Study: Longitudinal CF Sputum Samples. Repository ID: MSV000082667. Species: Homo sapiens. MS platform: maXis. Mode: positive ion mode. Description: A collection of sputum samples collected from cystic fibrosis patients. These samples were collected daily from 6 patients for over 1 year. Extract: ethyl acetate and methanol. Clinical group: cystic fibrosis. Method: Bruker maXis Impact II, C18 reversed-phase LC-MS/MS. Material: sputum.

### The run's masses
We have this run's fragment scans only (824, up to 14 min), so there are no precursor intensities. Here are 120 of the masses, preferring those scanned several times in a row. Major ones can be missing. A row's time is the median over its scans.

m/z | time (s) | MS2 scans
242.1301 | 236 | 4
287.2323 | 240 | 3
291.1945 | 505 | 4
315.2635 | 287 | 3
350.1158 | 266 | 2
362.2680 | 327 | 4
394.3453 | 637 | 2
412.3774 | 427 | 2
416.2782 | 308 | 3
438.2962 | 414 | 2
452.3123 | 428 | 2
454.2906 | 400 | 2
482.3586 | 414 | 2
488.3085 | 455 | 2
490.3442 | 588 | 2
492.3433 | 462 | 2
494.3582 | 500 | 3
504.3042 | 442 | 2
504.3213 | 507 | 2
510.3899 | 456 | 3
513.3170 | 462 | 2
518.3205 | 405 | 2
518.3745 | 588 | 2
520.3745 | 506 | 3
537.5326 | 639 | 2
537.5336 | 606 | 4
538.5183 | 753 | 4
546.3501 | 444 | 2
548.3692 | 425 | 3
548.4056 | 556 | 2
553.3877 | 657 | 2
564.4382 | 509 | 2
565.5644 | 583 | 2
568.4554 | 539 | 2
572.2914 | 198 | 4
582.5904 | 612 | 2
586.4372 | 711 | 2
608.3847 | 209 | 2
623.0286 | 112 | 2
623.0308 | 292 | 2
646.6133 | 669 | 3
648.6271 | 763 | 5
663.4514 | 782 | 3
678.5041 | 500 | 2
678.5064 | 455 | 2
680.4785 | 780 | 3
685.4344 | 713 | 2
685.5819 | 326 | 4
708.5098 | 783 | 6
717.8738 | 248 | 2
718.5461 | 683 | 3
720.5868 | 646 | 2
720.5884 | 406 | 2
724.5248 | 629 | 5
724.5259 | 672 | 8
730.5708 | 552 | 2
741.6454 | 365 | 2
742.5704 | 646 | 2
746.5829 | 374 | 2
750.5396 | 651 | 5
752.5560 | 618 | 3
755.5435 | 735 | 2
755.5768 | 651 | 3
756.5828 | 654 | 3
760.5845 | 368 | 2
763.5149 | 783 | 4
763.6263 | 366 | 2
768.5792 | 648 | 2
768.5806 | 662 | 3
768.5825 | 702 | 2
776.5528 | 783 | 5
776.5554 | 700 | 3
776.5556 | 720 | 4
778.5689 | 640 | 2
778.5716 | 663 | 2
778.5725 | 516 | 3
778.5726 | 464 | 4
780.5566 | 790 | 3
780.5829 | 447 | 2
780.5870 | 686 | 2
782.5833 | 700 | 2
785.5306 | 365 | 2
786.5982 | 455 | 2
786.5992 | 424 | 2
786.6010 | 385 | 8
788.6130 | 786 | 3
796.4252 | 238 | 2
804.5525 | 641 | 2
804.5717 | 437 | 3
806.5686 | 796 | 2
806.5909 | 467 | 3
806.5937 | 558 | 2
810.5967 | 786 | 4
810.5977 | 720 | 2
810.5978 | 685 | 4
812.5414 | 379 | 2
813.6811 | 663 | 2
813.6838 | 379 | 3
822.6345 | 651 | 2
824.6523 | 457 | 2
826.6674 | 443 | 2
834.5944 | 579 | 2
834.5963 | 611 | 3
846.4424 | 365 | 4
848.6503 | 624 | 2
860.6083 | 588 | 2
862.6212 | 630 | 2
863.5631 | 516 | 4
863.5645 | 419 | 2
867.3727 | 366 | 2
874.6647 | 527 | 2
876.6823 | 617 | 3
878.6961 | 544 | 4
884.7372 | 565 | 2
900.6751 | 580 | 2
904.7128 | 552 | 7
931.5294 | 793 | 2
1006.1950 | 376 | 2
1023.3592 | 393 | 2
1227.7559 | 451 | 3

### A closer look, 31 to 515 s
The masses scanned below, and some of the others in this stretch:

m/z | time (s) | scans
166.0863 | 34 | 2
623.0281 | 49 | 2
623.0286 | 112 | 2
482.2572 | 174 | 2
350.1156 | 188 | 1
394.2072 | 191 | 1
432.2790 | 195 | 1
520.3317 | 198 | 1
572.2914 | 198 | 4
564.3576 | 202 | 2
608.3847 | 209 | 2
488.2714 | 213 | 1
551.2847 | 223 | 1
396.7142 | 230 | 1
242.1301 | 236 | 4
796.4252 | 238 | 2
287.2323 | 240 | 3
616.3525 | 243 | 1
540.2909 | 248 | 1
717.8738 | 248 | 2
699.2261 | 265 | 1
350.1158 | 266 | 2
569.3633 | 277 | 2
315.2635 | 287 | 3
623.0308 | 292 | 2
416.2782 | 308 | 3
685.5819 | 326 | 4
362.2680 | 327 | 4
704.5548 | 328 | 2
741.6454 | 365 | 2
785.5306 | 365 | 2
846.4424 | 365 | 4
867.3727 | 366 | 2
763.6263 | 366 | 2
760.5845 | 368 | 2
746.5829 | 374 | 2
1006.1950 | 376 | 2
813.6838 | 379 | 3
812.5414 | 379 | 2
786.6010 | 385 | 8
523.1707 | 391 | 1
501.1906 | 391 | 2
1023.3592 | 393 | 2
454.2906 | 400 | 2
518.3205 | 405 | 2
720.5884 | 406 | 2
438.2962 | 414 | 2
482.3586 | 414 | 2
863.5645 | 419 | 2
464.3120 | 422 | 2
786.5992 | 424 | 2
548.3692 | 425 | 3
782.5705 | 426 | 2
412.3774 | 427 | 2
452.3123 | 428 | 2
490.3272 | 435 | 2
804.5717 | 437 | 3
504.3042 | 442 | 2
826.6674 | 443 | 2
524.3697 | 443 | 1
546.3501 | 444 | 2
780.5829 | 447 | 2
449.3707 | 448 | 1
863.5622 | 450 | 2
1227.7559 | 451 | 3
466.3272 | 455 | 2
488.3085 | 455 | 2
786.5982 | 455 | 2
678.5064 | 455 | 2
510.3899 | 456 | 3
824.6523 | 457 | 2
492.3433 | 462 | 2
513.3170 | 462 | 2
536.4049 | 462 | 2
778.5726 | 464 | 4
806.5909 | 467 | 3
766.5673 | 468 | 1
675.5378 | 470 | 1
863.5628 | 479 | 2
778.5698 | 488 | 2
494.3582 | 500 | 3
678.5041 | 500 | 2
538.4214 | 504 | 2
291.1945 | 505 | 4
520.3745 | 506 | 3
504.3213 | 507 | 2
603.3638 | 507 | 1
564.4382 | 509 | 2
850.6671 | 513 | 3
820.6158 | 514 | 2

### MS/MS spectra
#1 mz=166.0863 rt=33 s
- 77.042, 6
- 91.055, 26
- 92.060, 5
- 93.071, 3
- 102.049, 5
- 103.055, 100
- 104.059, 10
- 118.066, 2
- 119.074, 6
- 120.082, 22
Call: Precursor loses CH2O2 to 120.082, C2H5NO2 to 91.055. Tentative composition C9H12NO2+. This scan alone may not settle the call. Confidence 0.68.
Candidates for C9H11NO2 [M+H]+, with the chance of each: 0.23 Phenylalanine, NC(Cc1ccccc1)C(=O)O; 0.77 not listed

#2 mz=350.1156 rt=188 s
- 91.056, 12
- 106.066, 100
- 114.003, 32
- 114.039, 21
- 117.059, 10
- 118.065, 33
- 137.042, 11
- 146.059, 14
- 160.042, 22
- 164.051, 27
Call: Ion formula C16H20N3O4S+; adduct and structure open. This scan alone may not settle the call.

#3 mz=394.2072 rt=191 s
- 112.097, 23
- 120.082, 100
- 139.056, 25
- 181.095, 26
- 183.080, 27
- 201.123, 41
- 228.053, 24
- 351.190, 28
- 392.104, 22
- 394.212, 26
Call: Small ions: 120.082 C8H10N+. Often a marker: 120.082 (phenylalanine immonium); isomers are possible.

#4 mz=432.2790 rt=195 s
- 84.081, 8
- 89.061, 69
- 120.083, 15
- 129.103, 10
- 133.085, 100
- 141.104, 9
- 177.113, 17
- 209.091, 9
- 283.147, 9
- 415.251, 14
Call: Fragments: 177.113 C8H17O4+, 133.085 C6H13O3+. Tentative composition C18H42NO10+. Confidence 0.80.

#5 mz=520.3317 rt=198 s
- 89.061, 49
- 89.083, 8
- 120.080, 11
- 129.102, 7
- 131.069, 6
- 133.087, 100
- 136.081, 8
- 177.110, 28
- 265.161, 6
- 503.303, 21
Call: Likely undecaethylene glycol, OCCOCCOCCOCCOCCOCCOCCOCCOCCOCCOCCO (C22H46O12, [M+NH4]+). Confidence 0.83. Likely class: Organooxygen compounds.
Candidates for C22H46O12 [M+NH4]+, with the chance of each: 0.83 undecaethylene glycol, OCCOCCOCCOCCOCCOCCOCCOCCOCCOCCOCCO; 0.17 not listed

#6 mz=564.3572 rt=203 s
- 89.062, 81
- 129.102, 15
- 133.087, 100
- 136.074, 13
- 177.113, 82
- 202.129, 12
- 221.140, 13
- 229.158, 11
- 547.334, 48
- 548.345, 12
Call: Precursor loses NH3 to 547.334. Ion formula C24H54NO13+; adduct and structure open. This scan alone may not settle the call.

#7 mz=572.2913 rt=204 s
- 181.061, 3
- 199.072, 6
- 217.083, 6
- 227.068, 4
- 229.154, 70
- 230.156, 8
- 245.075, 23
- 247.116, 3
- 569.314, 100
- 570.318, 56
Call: Ion formula C25H42N5O10+; adduct and structure open. This scan alone may not settle the call. Some main peaks are unassigned, so the spectrum may be mixed.

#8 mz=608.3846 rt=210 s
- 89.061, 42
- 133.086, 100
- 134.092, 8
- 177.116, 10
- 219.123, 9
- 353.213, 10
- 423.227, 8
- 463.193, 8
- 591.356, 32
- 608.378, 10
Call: Assigned ions: 591.356 C26H55O14+, 219.123 C10H19O5+, 133.086 C6H13O3+. Likely HO-PEG13-OH, OCCOCCOCCOCCOCCOCCOCCOCCOCCOCCOCCOCCOCCO (C26H54O14, [M+NH4]+). Confidence 0.87. Likely class: Organooxygen compounds.
Candidates for C26H54O14 [M+NH4]+, with the chance of each: 0.87 HO-PEG13-OH, OCCOCCOCCOCCOCCOCCOCCOCCOCCOCCOCCOCCOCCO; 0.13 not listed

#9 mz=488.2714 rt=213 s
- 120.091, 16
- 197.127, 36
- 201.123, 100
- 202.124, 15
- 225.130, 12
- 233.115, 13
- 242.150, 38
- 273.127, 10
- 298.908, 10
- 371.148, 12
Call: C21H38N5O8+; most likely C21H37N5O8 as [M+H]+. No structure assigned. This scan alone may not settle the call. Confidence 0.82.

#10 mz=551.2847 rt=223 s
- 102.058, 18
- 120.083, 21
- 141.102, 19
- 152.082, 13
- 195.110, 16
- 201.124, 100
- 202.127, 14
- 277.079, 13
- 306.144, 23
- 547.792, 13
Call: Small ions: 152.082 C7H10N3O+.

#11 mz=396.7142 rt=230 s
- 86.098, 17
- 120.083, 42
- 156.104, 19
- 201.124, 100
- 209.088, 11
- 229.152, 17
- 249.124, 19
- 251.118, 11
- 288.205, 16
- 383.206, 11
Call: No confident match or formula.

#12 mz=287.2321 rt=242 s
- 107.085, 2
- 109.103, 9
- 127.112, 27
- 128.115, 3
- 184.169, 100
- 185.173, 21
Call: Ranked ion formulas (unconfirmed): C15H31N2O3+ 0.49.

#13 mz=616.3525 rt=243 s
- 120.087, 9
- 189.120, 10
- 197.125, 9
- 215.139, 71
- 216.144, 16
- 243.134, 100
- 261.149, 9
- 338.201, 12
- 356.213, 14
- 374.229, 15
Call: Tentative composition C28H50N5O10+. Confidence 0.68.
Candidates for C28H49N5O10 [M+H]+, with the chance of each: 0.07 CC(C)CC(N)C(=O)NC(CC(C)C)C(=O)NC(CC(C)C)C(=O)NC(CCC(=O)O)C(=O)NC(CCC(=O)O)C(=O)O; 0.07 CC(C)CC(CC(=O)NC(CC(=O)O)C(=O)O)NC(=O)C(CC(C)C)NC(=O)C(NC(=O)C(C)(N)CCC(=O)O)C(C)C; 0.03 CCC(C)C(NC(=O)C(CCC(=O)O)NC(=O)C(NC(=O)C(NC(=O)CCC(N)C(=O)O)C(C)CC)C(C)CC)C(=O)O (in silico); 0.83 not listed

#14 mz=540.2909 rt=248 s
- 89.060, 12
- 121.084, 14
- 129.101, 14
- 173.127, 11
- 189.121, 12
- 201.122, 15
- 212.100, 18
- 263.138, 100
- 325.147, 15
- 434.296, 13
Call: Small ions: 89.060 C4H9O2+.

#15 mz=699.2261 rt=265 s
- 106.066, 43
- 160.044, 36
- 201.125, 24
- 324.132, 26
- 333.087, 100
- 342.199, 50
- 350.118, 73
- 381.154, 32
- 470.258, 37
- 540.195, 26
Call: Tentative composition C32H39N6O8S2+. Confidence 0.83.

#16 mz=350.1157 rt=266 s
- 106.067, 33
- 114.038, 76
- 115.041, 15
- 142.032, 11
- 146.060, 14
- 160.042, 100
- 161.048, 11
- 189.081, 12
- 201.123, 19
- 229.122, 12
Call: Fragments: 160.042 C6H10NO2S+, 114.038 C5H8NS+. Tentatively Ampicillin, CC1(C)SC2C(NC(=O)C(N)c3ccccc3)C(=O)N2C1C(=O)O or a related isomer (C16H19N3O4S, [M+H]+). Confidence 0.58. Likely class: Lactams.

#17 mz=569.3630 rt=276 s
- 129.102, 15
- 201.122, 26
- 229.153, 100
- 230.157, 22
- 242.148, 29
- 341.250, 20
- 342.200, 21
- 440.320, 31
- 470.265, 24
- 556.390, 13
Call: Tentative composition C27H49N6O7+. This scan alone may not settle the call. Confidence 0.80.

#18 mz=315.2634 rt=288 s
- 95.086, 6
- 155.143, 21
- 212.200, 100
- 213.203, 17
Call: Peaks explained: 212.200 C13H26NO+, 155.143 C10H19O+. Tentatively 2-[3-(decanoylamino)propyl-dimethylazaniumyl]acetate, CCCCCCCCCC(=O)NCCC[N+](C)(C)CC(=O)[O-] (C17H34N2O3, [M+H]+). Confidence 0.53.
Candidates for C17H34N2O3 [M+H]+, with the chance of each: 0.53 2-[3-(decanoylamino)propyl-dimethylazaniumyl]acetate, CCCCCCCCCC(=O)NCCC[N+](C)(C)CC(=O)[O-]; 0.47 not listed

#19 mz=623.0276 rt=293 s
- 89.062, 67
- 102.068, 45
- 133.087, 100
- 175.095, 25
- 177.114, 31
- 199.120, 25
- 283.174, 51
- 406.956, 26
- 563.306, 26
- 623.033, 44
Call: Small ions: 133.087 C6H13O3+. Often a marker: 133.087 (polyethylene glycol unit); isomers are possible.

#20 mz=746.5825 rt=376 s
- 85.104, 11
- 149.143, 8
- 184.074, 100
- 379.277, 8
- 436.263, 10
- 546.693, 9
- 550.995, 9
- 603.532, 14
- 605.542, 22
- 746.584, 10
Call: Ranked ion formulas (unconfirmed): C45H81NO5P+ 0.20.

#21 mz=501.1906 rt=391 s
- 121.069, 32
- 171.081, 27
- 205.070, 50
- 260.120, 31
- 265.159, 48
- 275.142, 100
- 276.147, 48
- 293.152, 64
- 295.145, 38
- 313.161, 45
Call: Fragment formulas: 275.142 C20H19O+, 205.070 C9H14FO2S+, 121.069 C5H13OS+. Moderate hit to Fluticasone propionate, CCC(=O)OC1(C(=O)SCF)C(C)CC2C3CC(F)C4=CC(=O)C=CC4(C)C3(F)C(O)CC21C; C25H31F3O5S as [M+H]+. The formula is firmer than the structure. Compound class: Steroids and steroid derivatives.

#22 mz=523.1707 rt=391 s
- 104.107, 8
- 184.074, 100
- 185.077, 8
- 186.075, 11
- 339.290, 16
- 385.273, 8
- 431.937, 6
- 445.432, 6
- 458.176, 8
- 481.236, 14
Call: Appears at about the same time as scan 21, and the two masses fit one molecule, C25H31F3O5S, as [M+H]+ there and [M+Na]+ here. Going by this scan only: Small ions: 104.107 C5H14NO+.

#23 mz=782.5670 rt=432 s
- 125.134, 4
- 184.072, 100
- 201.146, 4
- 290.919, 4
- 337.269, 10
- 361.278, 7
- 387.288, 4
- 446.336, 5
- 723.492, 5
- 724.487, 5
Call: Ion formula C44H81NO8P+; adduct and structure open. Confidence 1.00. Likely class: Glycerophospholipids.

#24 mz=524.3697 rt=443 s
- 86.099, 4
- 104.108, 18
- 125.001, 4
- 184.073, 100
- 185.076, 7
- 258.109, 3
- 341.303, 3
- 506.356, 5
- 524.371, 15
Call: LPC 18:0, C26H54NO7P, [M+H]+; lysophosphatidylcholine by its class-specific fragments.

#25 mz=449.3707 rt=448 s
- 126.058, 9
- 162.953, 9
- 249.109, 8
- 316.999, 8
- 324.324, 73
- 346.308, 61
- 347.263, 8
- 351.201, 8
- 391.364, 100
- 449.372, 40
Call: Tentatively carboxymethyl-dimethyl-[3-(octadecanoylamino)propyl]azanium, CCCCCCCCCCCCCCCCCC(=O)NCCC[N+](C)(C)CC(=O)[O-] or a related isomer (C25H50N2O3, [M+Na]+). This scan alone may not settle the call. Confidence 0.51.

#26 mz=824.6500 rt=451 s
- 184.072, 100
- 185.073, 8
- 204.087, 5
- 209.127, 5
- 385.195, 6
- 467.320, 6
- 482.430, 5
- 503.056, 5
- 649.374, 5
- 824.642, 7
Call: Tentative composition C48H91NO7P+. Confidence 0.75. Likely class: Glycerophospholipids.

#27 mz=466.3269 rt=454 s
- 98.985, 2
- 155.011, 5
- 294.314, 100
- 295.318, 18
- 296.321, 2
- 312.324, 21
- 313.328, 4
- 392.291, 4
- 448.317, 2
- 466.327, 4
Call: Assigned product ions: 294.314 C20H40N+, 155.011 C3H8O5P+. C23H49NO6P+; most likely C23H48NO6P as [M+H]+. No structure assigned. Confidence 0.98. Likely class: Glycerophospholipids.
Candidates for C23H48NO6P [M+H]+, with the chance of each: 0.09 CCCCCCCCC=CCCCCCCCCNCCOP(=O)(O)OCC(O)CO (in silico); 0.91 not listed

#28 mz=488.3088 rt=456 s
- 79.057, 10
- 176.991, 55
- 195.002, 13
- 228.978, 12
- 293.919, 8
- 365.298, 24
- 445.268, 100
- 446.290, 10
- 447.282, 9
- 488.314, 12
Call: Elutes with scan 27, and together they fit one molecule, C23H48NO6P, as [M+H]+ there and [M+Na]+ here. Assigned product ions: 447.282 C21H45NaO6P+, 445.268 C21H43NaO6P+, 195.002 C3H9NaO6P+. Probably LPE O-18:1, C23H48NO6P, as [M+Na]+. Confidence 0.77.

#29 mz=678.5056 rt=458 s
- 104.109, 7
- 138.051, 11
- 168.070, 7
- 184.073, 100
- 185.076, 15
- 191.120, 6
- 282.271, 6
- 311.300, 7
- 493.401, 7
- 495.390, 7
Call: Level 3: PC 28:0 | C36H72NO8P | [M+H]+. Only the total of carbons and double bonds is known.

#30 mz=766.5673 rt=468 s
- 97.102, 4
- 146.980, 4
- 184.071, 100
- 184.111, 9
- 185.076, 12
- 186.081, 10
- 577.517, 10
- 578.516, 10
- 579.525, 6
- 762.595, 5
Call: Tentative composition C44H81NO7P+. This scan alone may not settle the call.

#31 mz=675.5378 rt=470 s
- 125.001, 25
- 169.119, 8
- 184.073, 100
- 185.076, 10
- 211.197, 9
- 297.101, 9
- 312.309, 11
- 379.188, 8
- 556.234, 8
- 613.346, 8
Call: SM 32:1;O2, C37H75N2O6P, [M+H]+; sphingomyelin by its class-specific fragments. Only the total of carbons and double bonds is known.

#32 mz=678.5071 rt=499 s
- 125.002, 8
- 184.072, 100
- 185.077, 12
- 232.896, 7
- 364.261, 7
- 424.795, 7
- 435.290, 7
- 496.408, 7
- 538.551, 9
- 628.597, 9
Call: [M+H]+ of PC 28:0, C36H72NO8P (rule-based lipid annotation).

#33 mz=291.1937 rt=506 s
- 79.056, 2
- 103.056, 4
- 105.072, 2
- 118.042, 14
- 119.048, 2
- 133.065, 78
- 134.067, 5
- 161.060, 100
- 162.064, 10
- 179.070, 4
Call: Fragment formulas: 179.070 C10H11O3+, 161.060 C10H9O2+, 133.065 C9H9O+. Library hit: Octinoxate; C18H26O3; [M+H]+; CCCCC(CC)COC(=O)C=Cc1ccc(OC)cc1. (Cinnamic acids and derivatives)

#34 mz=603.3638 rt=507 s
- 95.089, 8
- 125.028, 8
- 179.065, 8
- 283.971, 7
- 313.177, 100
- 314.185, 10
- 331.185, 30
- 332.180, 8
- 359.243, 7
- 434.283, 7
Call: Appears at about the same time as scan 33, and the two masses fit one molecule, C18H26O3, as [M+H]+ there and [2M+Na]+ here. So this ion is probably C36H52NaO6+.

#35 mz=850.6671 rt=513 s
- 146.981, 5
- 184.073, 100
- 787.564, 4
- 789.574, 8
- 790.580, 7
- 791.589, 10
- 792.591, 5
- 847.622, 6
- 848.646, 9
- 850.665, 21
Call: C50H93NO7P+; most likely C50H92NO7P as [M+H]+. No structure assigned. Confidence 0.93. Likely class: Glycerophospholipids.

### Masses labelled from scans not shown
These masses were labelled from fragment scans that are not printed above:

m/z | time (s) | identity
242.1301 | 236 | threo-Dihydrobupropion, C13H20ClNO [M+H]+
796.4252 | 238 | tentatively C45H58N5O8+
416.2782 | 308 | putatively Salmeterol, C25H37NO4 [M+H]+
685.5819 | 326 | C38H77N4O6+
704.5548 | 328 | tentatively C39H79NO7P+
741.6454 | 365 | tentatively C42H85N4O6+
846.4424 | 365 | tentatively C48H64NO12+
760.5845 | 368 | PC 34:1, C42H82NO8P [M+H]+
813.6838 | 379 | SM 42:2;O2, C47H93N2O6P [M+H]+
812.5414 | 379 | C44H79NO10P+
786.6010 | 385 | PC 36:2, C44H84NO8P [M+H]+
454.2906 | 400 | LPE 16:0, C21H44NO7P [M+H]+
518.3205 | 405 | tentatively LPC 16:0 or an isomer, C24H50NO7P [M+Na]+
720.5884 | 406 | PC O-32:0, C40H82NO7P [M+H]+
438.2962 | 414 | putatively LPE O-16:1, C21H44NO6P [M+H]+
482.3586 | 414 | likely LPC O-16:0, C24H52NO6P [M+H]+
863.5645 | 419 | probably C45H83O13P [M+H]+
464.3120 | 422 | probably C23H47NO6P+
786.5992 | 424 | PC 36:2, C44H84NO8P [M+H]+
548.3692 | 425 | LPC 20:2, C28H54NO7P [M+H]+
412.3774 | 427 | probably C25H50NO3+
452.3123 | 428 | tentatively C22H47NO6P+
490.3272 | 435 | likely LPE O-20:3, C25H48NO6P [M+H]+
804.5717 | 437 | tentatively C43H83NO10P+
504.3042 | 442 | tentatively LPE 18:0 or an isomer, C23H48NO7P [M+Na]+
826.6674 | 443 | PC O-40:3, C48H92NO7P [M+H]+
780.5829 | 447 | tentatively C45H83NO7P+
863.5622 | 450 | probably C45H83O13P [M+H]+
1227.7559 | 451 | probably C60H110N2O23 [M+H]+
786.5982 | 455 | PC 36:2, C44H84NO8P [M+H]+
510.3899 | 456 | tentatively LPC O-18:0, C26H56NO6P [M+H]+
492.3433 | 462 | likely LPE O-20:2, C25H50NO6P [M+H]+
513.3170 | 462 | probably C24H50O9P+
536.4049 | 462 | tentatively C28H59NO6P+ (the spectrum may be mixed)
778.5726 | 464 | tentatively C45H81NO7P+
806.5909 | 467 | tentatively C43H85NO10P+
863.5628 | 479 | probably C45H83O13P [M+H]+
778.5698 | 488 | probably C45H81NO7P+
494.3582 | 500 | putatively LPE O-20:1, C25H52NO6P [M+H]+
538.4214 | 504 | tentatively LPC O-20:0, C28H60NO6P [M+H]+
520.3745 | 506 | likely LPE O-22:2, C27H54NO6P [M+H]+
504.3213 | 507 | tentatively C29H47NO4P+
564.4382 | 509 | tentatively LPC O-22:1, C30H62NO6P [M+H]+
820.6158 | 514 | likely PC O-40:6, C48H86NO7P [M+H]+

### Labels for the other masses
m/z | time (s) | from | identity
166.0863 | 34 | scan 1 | tentatively C9H12NO2+
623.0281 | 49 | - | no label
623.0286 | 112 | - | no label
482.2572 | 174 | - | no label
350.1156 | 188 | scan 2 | probably C16H20N3O4S+
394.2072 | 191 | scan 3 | no label
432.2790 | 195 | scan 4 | tentatively C18H42NO10+
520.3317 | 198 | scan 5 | likely undecaethylene glycol, C22H46O12 [M+NH4]+, usually a lab contaminant
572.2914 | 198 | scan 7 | probably C25H42N5O10+ (the spectrum may be mixed)
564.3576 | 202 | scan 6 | probably C24H54NO13+
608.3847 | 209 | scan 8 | likely HO-PEG13-OH, C26H54O14 [M+NH4]+, usually a lab contaminant
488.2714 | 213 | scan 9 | probably C21H37N5O8 [M+H]+
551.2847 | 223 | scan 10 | no label
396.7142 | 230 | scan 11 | no label
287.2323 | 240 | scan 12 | no label
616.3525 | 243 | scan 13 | tentatively C28H50N5O10+
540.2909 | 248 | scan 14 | no label
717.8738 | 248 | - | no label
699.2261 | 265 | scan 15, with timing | probably [2M+H]+ of the molecule that gives 350.1158 (tentatively Ampicillin or an isomer)
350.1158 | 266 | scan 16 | tentatively Ampicillin or an isomer, C16H19N3O4S [M+H]+
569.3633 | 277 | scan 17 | tentatively C27H49N6O7+
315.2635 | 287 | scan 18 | tentatively 2-[3-(decanoylamino)propyl-dimethylazaniumyl]acetate, C17H34N2O3 [M+H]+, usually a lab contaminant
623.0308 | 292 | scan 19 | no label
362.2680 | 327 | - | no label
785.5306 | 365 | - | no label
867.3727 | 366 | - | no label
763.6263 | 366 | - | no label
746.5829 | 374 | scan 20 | no label
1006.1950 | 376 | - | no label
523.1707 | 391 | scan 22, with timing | probably [M+Na]+ of the molecule that gives 501.1906 (tentatively Fluticasone propionate or an isomer)
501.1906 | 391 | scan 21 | tentatively Fluticasone propionate or an isomer, C25H31F3O5S [M+H]+
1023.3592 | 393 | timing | probably [2M+Na]+ of the molecule that gives 501.1906 (tentatively Fluticasone propionate or an isomer)
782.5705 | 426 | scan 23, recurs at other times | C44H81NO8P+ (perhaps background, or a peak's tail)
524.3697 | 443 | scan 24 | LPC 18:0, C26H54NO7P [M+H]+
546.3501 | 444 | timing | probably [M+Na]+ of the molecule that gives 524.3697 (LPC 18:0)
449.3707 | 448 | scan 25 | tentatively carboxymethyl-dimethyl-[3-(octadecanoylamino)propyl]azanium or an isomer, C25H50N2O3 [M+Na]+, usually a lab contaminant
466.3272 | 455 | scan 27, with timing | probably [M+H]+ of the molecule that gives 488.3085 (likely LPE O-18:1)
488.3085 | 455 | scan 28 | likely LPE O-18:1, C23H48NO6P [M+Na]+
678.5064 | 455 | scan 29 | PC 28:0, C36H72NO8P [M+H]+
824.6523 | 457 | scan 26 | tentatively C48H91NO7P+
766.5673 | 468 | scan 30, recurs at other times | tentatively C44H81NO7P+ (perhaps background, or a peak's tail)
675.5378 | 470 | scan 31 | SM 32:1;O2, C37H75N2O6P [M+H]+
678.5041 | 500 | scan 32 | PC 28:0, C36H72NO8P [M+H]+
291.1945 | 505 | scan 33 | putatively Octinoxate, C18H26O3 [M+H]+, usually a lab contaminant
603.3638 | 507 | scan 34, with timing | probably [2M+Na]+ of the molecule that gives 291.1945 (putatively Octinoxate), usually a lab contaminant
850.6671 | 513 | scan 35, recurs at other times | probably C50H92NO7P [M+H]+ (perhaps background, or a peak's tail)

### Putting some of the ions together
- At 266 s, 2 masses probably come from one molecule, tentatively Ampicillin or an isomer (C16H19N3O4S): 350.1158 [M+H]+ and 699.2261 [2M+H]+.
- At 391 s, 3 masses probably come from one molecule, tentatively Fluticasone propionate or an isomer (C25H31F3O5S): 501.1906 [M+H]+, 523.1707 [M+Na]+ and 1023.3592 [2M+Na]+.
- At 443 s, 2 masses probably come from one molecule, LPC 18:0 (C26H54NO7P): 524.3697 [M+H]+ and 546.3501 [M+Na]+.
- At 455 s, 2 masses probably come from one molecule, likely LPE O-18:1 (C23H48NO6P): 488.3085 [M+Na]+ and 466.3272 [M+H]+.
- At 505 s, 2 masses probably come from one molecule, putatively Octinoxate (C18H26O3), usually a lab contaminant: 291.1945 [M+H]+ and 603.3638 [2M+Na]+.